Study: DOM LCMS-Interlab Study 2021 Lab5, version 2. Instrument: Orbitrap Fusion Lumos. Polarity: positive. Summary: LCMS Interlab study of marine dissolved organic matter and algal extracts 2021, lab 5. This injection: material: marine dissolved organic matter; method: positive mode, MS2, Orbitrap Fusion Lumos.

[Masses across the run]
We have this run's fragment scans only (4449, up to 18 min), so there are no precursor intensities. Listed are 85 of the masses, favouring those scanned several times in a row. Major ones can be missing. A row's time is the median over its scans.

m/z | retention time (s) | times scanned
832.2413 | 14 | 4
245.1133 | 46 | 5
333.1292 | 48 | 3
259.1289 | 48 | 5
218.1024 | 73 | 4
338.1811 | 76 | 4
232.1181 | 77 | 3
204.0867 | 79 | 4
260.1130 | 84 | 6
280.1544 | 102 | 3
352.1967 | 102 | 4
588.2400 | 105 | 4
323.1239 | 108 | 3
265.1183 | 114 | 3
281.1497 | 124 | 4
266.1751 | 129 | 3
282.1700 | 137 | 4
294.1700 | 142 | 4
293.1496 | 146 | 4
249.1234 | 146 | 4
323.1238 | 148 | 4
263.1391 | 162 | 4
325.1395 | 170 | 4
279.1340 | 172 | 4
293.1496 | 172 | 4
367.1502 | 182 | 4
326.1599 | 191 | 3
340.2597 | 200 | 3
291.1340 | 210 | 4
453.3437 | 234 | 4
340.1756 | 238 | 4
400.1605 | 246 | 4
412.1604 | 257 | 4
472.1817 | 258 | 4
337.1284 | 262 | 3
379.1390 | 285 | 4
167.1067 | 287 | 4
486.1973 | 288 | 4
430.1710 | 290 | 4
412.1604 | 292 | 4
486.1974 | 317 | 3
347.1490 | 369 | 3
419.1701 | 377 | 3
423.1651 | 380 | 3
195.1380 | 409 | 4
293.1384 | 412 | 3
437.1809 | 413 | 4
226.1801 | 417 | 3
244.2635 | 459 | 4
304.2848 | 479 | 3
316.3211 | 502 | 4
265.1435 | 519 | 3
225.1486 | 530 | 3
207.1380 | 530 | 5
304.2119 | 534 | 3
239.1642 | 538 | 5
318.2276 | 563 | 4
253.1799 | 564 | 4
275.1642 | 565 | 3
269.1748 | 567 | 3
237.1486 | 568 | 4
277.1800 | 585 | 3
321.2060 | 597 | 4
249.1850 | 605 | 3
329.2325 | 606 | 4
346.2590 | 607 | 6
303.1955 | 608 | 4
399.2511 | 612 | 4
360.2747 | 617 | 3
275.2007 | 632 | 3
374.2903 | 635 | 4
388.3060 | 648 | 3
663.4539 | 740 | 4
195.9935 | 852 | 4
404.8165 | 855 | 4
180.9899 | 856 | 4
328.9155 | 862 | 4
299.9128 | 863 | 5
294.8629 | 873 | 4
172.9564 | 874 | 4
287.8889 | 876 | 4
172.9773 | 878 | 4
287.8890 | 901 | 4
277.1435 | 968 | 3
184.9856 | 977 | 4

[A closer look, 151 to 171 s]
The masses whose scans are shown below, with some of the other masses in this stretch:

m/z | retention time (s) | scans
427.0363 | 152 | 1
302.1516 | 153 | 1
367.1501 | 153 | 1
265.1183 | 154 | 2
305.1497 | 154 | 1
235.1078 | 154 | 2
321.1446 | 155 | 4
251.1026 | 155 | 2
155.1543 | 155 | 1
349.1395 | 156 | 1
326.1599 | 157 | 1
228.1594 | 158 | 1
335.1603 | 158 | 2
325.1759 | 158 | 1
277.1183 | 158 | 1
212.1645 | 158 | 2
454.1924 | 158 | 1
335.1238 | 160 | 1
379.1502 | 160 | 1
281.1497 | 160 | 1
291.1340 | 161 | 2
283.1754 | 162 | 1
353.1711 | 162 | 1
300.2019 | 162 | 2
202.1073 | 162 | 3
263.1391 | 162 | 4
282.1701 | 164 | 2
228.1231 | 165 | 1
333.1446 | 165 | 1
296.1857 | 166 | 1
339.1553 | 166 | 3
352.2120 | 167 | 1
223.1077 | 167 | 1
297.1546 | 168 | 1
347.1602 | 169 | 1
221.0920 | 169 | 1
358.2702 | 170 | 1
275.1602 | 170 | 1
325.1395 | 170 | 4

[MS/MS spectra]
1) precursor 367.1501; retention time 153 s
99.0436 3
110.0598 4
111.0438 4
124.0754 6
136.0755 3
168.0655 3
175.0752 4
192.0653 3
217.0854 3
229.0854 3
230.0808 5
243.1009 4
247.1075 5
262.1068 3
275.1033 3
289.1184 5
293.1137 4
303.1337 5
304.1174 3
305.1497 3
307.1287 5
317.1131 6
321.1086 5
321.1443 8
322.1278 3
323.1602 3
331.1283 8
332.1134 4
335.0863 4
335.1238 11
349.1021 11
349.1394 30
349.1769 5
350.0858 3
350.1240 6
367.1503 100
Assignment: Fragments: 349.1394 C17H21N2O6+, 335.1238 C16H19N2O6+. The ion is C17H23N2O7+. (p = 0.99)

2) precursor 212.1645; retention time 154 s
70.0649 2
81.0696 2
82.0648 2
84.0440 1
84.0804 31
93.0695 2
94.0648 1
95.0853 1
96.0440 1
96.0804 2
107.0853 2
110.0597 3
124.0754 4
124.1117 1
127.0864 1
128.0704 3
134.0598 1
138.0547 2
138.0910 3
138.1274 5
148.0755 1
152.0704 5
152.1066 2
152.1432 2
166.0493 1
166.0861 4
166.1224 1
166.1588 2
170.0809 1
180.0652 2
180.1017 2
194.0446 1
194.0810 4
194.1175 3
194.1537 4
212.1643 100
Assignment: Assigned product ions: 138.1274 C9H16N+, 84.0804 C5H10N+. The ion is C12H22NO2+. (p = 0.99)

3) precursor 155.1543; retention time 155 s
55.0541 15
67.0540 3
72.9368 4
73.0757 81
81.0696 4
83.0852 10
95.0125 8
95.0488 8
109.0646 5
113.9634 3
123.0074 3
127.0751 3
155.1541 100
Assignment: Assigned product ions: 83.0852 C6H11+, 81.0696 C6H9+, 73.0757 C3H9N2+, 55.0541 C4H7+. The ion is C9H19N2+. (p = 0.99)

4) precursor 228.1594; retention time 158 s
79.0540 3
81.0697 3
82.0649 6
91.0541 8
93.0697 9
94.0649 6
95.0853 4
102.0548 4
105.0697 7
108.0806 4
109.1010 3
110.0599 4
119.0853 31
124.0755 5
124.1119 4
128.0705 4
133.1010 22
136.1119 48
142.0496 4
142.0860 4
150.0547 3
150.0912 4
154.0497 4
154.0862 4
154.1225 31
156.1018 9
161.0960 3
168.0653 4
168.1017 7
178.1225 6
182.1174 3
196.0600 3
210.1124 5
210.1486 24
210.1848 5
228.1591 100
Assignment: Peaks explained: 210.1486 C12H20NO2+, 156.1018 C8H14NO2+, 154.1225 C9H16NO+, 136.1119 C9H14N+, 133.1010 C10H13+, 119.0853 C9H11+. C12H22NO3+; most likely C12H21NO3 as [M+H]+. No structure assigned. (p = 0.94)

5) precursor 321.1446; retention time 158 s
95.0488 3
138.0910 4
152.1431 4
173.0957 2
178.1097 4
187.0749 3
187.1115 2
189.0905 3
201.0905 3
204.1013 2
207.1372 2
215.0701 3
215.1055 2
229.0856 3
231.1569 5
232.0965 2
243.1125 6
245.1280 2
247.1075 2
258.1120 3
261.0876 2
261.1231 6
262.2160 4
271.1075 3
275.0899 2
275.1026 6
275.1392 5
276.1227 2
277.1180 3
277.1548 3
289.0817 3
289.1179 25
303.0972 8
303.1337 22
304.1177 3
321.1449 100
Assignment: Assigned ions: 303.1337 C16H19N2O4+, 289.1179 C15H17N2O4+, 275.1392 C15H19N2O3+, 275.1026 C14H15N2O4+, 261.1231 C14H17N2O3+, 243.1125 C14H15N2O2+. The ion is C16H21N2O5+. (p = 0.99)

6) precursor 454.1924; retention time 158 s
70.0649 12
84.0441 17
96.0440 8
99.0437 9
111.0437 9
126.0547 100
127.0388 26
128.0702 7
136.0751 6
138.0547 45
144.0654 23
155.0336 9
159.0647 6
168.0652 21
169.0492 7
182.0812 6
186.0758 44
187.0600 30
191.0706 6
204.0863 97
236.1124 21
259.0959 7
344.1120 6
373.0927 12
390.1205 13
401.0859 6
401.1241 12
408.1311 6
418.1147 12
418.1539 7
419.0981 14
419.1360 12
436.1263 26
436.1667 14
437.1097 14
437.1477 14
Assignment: C18H32NO12+; most likely C18H31NO12 as [M+H]+. No structure assigned. (p = 0.98)

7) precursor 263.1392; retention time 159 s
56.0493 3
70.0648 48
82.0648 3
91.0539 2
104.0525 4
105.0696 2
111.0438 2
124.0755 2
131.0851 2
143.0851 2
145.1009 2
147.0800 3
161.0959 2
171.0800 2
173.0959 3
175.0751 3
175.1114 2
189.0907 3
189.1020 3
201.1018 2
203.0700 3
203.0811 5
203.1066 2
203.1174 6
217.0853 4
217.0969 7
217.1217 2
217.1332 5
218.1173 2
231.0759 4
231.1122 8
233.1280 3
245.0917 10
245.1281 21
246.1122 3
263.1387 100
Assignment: The ion is C14H19N2O3+. (p = 1.00) Likely class: Carboxylic acids and derivatives.

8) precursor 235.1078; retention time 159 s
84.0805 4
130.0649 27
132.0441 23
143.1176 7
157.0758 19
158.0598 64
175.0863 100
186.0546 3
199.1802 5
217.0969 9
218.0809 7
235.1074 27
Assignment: Assigned product ions: 217.0969 C12H13N2O2+, 175.0863 C10H11N2O+, 158.0598 C10H8NO+, 157.0758 C10H9N2+, 132.0441 C8H6NO+, 130.0649 C9H8N+. The ion is C12H15N2O3+. (p = 1.00)

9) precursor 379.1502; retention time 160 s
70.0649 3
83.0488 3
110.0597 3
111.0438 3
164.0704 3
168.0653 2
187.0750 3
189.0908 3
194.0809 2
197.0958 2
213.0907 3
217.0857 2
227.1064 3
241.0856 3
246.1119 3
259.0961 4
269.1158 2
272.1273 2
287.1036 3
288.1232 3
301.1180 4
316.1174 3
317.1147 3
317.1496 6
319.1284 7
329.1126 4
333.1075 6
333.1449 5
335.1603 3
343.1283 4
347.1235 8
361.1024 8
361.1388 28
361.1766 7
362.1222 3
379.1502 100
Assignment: Assigned product ions: 361.1388 C18H21N2O6+, 347.1235 C17H19N2O6+. C18H23N2O7+; most likely C18H22N2O7 as [M+H]+. No structure assigned. (p = 0.71)

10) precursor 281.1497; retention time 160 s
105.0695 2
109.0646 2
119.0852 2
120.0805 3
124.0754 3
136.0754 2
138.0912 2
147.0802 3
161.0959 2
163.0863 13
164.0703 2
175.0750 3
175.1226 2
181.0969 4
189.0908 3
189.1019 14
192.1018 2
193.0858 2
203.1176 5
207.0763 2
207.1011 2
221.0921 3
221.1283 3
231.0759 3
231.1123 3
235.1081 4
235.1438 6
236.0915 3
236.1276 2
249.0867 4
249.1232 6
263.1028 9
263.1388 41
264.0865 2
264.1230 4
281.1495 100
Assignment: Assigned ions: 263.1388 C14H19N2O3+, 189.1019 C11H13N2O+. The ion is C14H21N2O4+. (p = 0.99)

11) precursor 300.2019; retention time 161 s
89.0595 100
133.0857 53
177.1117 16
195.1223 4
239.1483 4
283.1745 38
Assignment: [M+NH4]+ of C12H26O7: Hexaethylene glycol, OCCOCCOCCOCCOCCOCCO. (p = 0.95).
Chance of each structure for C12H26O7 [M+NH4]+: Hexaethylene glycol, OCCOCCOCCOCCOCCOCCO: 0.95 | something else: 0.05

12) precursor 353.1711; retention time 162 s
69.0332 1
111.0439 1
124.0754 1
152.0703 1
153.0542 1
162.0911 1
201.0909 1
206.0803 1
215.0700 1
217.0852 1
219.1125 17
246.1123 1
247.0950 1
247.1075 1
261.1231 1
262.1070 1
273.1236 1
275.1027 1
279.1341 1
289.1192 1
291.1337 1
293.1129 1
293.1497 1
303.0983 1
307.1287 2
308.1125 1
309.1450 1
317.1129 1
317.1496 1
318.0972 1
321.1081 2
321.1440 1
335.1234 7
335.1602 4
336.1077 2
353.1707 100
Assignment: The ion is C17H25N2O6+. This ion alone may not settle the call. (p = 0.93)

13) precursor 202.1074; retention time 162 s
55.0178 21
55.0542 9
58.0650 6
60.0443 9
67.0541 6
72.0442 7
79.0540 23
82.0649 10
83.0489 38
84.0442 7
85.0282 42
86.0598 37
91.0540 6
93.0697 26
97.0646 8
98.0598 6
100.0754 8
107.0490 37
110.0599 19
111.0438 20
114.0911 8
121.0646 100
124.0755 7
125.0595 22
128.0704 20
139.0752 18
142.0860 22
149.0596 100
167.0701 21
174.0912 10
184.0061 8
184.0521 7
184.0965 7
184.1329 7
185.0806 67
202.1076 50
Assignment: Peaks explained: 149.0596 C9H9O2+, 121.0646 C8H9O+. The ion is C9H16NO4+. (p = 0.97)

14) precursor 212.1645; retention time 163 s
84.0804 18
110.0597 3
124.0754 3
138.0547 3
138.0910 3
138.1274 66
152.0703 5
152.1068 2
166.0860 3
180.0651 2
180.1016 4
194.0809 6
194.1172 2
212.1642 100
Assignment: Fragments: 138.1274 C9H16N+, 124.0754 C7H10NO+, 84.0804 C5H10N+. The ion is C12H22NO2+. (p = 1.00)

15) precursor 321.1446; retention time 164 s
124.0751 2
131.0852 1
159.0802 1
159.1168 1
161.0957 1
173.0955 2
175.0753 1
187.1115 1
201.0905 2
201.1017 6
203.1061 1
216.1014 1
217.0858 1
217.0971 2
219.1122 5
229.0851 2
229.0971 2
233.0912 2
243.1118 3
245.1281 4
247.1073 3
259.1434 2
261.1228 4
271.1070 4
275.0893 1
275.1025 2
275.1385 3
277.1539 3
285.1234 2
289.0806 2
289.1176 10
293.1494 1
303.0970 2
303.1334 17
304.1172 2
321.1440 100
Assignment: Assigned product ions: 303.1334 C16H19N2O4+, 289.1176 C15H17N2O4+, 219.1122 C12H15N2O2+, 201.1017 C12H13N2O+. The ion is C16H21N2O5+. (p = 0.99)

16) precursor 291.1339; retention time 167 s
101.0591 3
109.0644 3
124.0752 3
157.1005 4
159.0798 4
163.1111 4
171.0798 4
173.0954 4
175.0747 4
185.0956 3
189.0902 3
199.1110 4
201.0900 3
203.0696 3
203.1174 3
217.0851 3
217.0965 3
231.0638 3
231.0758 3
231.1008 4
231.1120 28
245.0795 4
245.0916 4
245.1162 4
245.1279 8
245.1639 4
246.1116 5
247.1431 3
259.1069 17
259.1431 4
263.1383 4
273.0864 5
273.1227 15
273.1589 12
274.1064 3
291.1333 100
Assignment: Fragment formulas: 273.1227 C15H17N2O3+, 259.1069 C14H15N2O3+, 246.1116 C14H16NO3+, 245.1279 C14H17N2O2+, 245.0916 C13H13N2O3+, 231.1120 C13H15N2O2+. The ion is C15H19N2O4+. (p = 0.99)

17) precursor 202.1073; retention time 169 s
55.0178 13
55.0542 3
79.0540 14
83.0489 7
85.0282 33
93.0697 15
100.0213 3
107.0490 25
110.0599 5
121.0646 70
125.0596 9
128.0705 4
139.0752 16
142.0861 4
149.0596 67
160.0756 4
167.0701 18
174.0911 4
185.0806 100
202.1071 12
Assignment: Fragments: 185.0806 C9H13O4+, 149.0596 C9H9O2+, 121.0646 C8H9O+, 85.0282 C4H5O2+. The ion is C9H16NO4+. (p = 1.00)

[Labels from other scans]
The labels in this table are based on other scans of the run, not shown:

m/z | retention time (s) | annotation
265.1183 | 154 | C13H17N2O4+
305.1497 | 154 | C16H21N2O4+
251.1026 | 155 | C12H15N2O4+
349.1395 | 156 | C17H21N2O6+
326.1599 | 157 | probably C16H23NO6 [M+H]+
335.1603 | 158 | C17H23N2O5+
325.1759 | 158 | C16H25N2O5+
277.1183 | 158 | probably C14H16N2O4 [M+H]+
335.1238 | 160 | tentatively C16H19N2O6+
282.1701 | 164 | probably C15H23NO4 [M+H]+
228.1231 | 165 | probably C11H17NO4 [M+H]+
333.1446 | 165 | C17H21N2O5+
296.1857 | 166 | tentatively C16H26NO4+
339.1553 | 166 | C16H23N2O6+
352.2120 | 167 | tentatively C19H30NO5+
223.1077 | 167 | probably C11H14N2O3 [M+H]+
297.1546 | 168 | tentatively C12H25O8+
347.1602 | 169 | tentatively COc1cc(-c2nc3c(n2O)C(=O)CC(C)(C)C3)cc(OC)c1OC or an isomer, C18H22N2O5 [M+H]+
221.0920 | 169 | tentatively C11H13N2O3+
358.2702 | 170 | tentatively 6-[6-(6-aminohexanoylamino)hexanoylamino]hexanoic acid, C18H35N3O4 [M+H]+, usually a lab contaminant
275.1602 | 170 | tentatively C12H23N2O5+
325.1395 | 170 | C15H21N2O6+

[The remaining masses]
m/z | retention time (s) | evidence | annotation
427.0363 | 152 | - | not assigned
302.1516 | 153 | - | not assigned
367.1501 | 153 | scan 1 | C17H23N2O7+
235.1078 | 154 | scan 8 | C12H15N2O3+
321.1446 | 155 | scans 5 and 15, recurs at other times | C16H21N2O5+ (perhaps background, or a peak's tail)
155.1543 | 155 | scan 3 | C9H19N2+
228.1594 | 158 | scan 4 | probably C12H21NO3 [M+H]+
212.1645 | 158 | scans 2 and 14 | C12H22NO2+
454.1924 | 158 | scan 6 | probably C18H31NO12 [M+H]+
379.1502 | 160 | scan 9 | probably C18H22N2O7 [M+H]+
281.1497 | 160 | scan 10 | C14H21N2O4+
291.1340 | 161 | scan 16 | C15H19N2O4+
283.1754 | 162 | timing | probably [M+H]+ of the molecule that gives 300.2019 (Hexaethylene glycol), usually a lab contaminant
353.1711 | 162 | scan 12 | probably C17H25N2O6+
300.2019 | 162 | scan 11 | Hexaethylene glycol, C12H26O7 [M+NH4]+, usually a lab contaminant
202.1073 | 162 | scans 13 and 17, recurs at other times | C9H16NO4+ (perhaps background, or a peak's tail)
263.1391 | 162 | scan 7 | C14H19N2O3+

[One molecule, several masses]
- At 162 s, 2 masses probably come from one molecule, Hexaethylene glycol (C12H26O7), usually a lab contaminant: 300.2019 [M+NH4]+ and 283.1754 [M+H]+.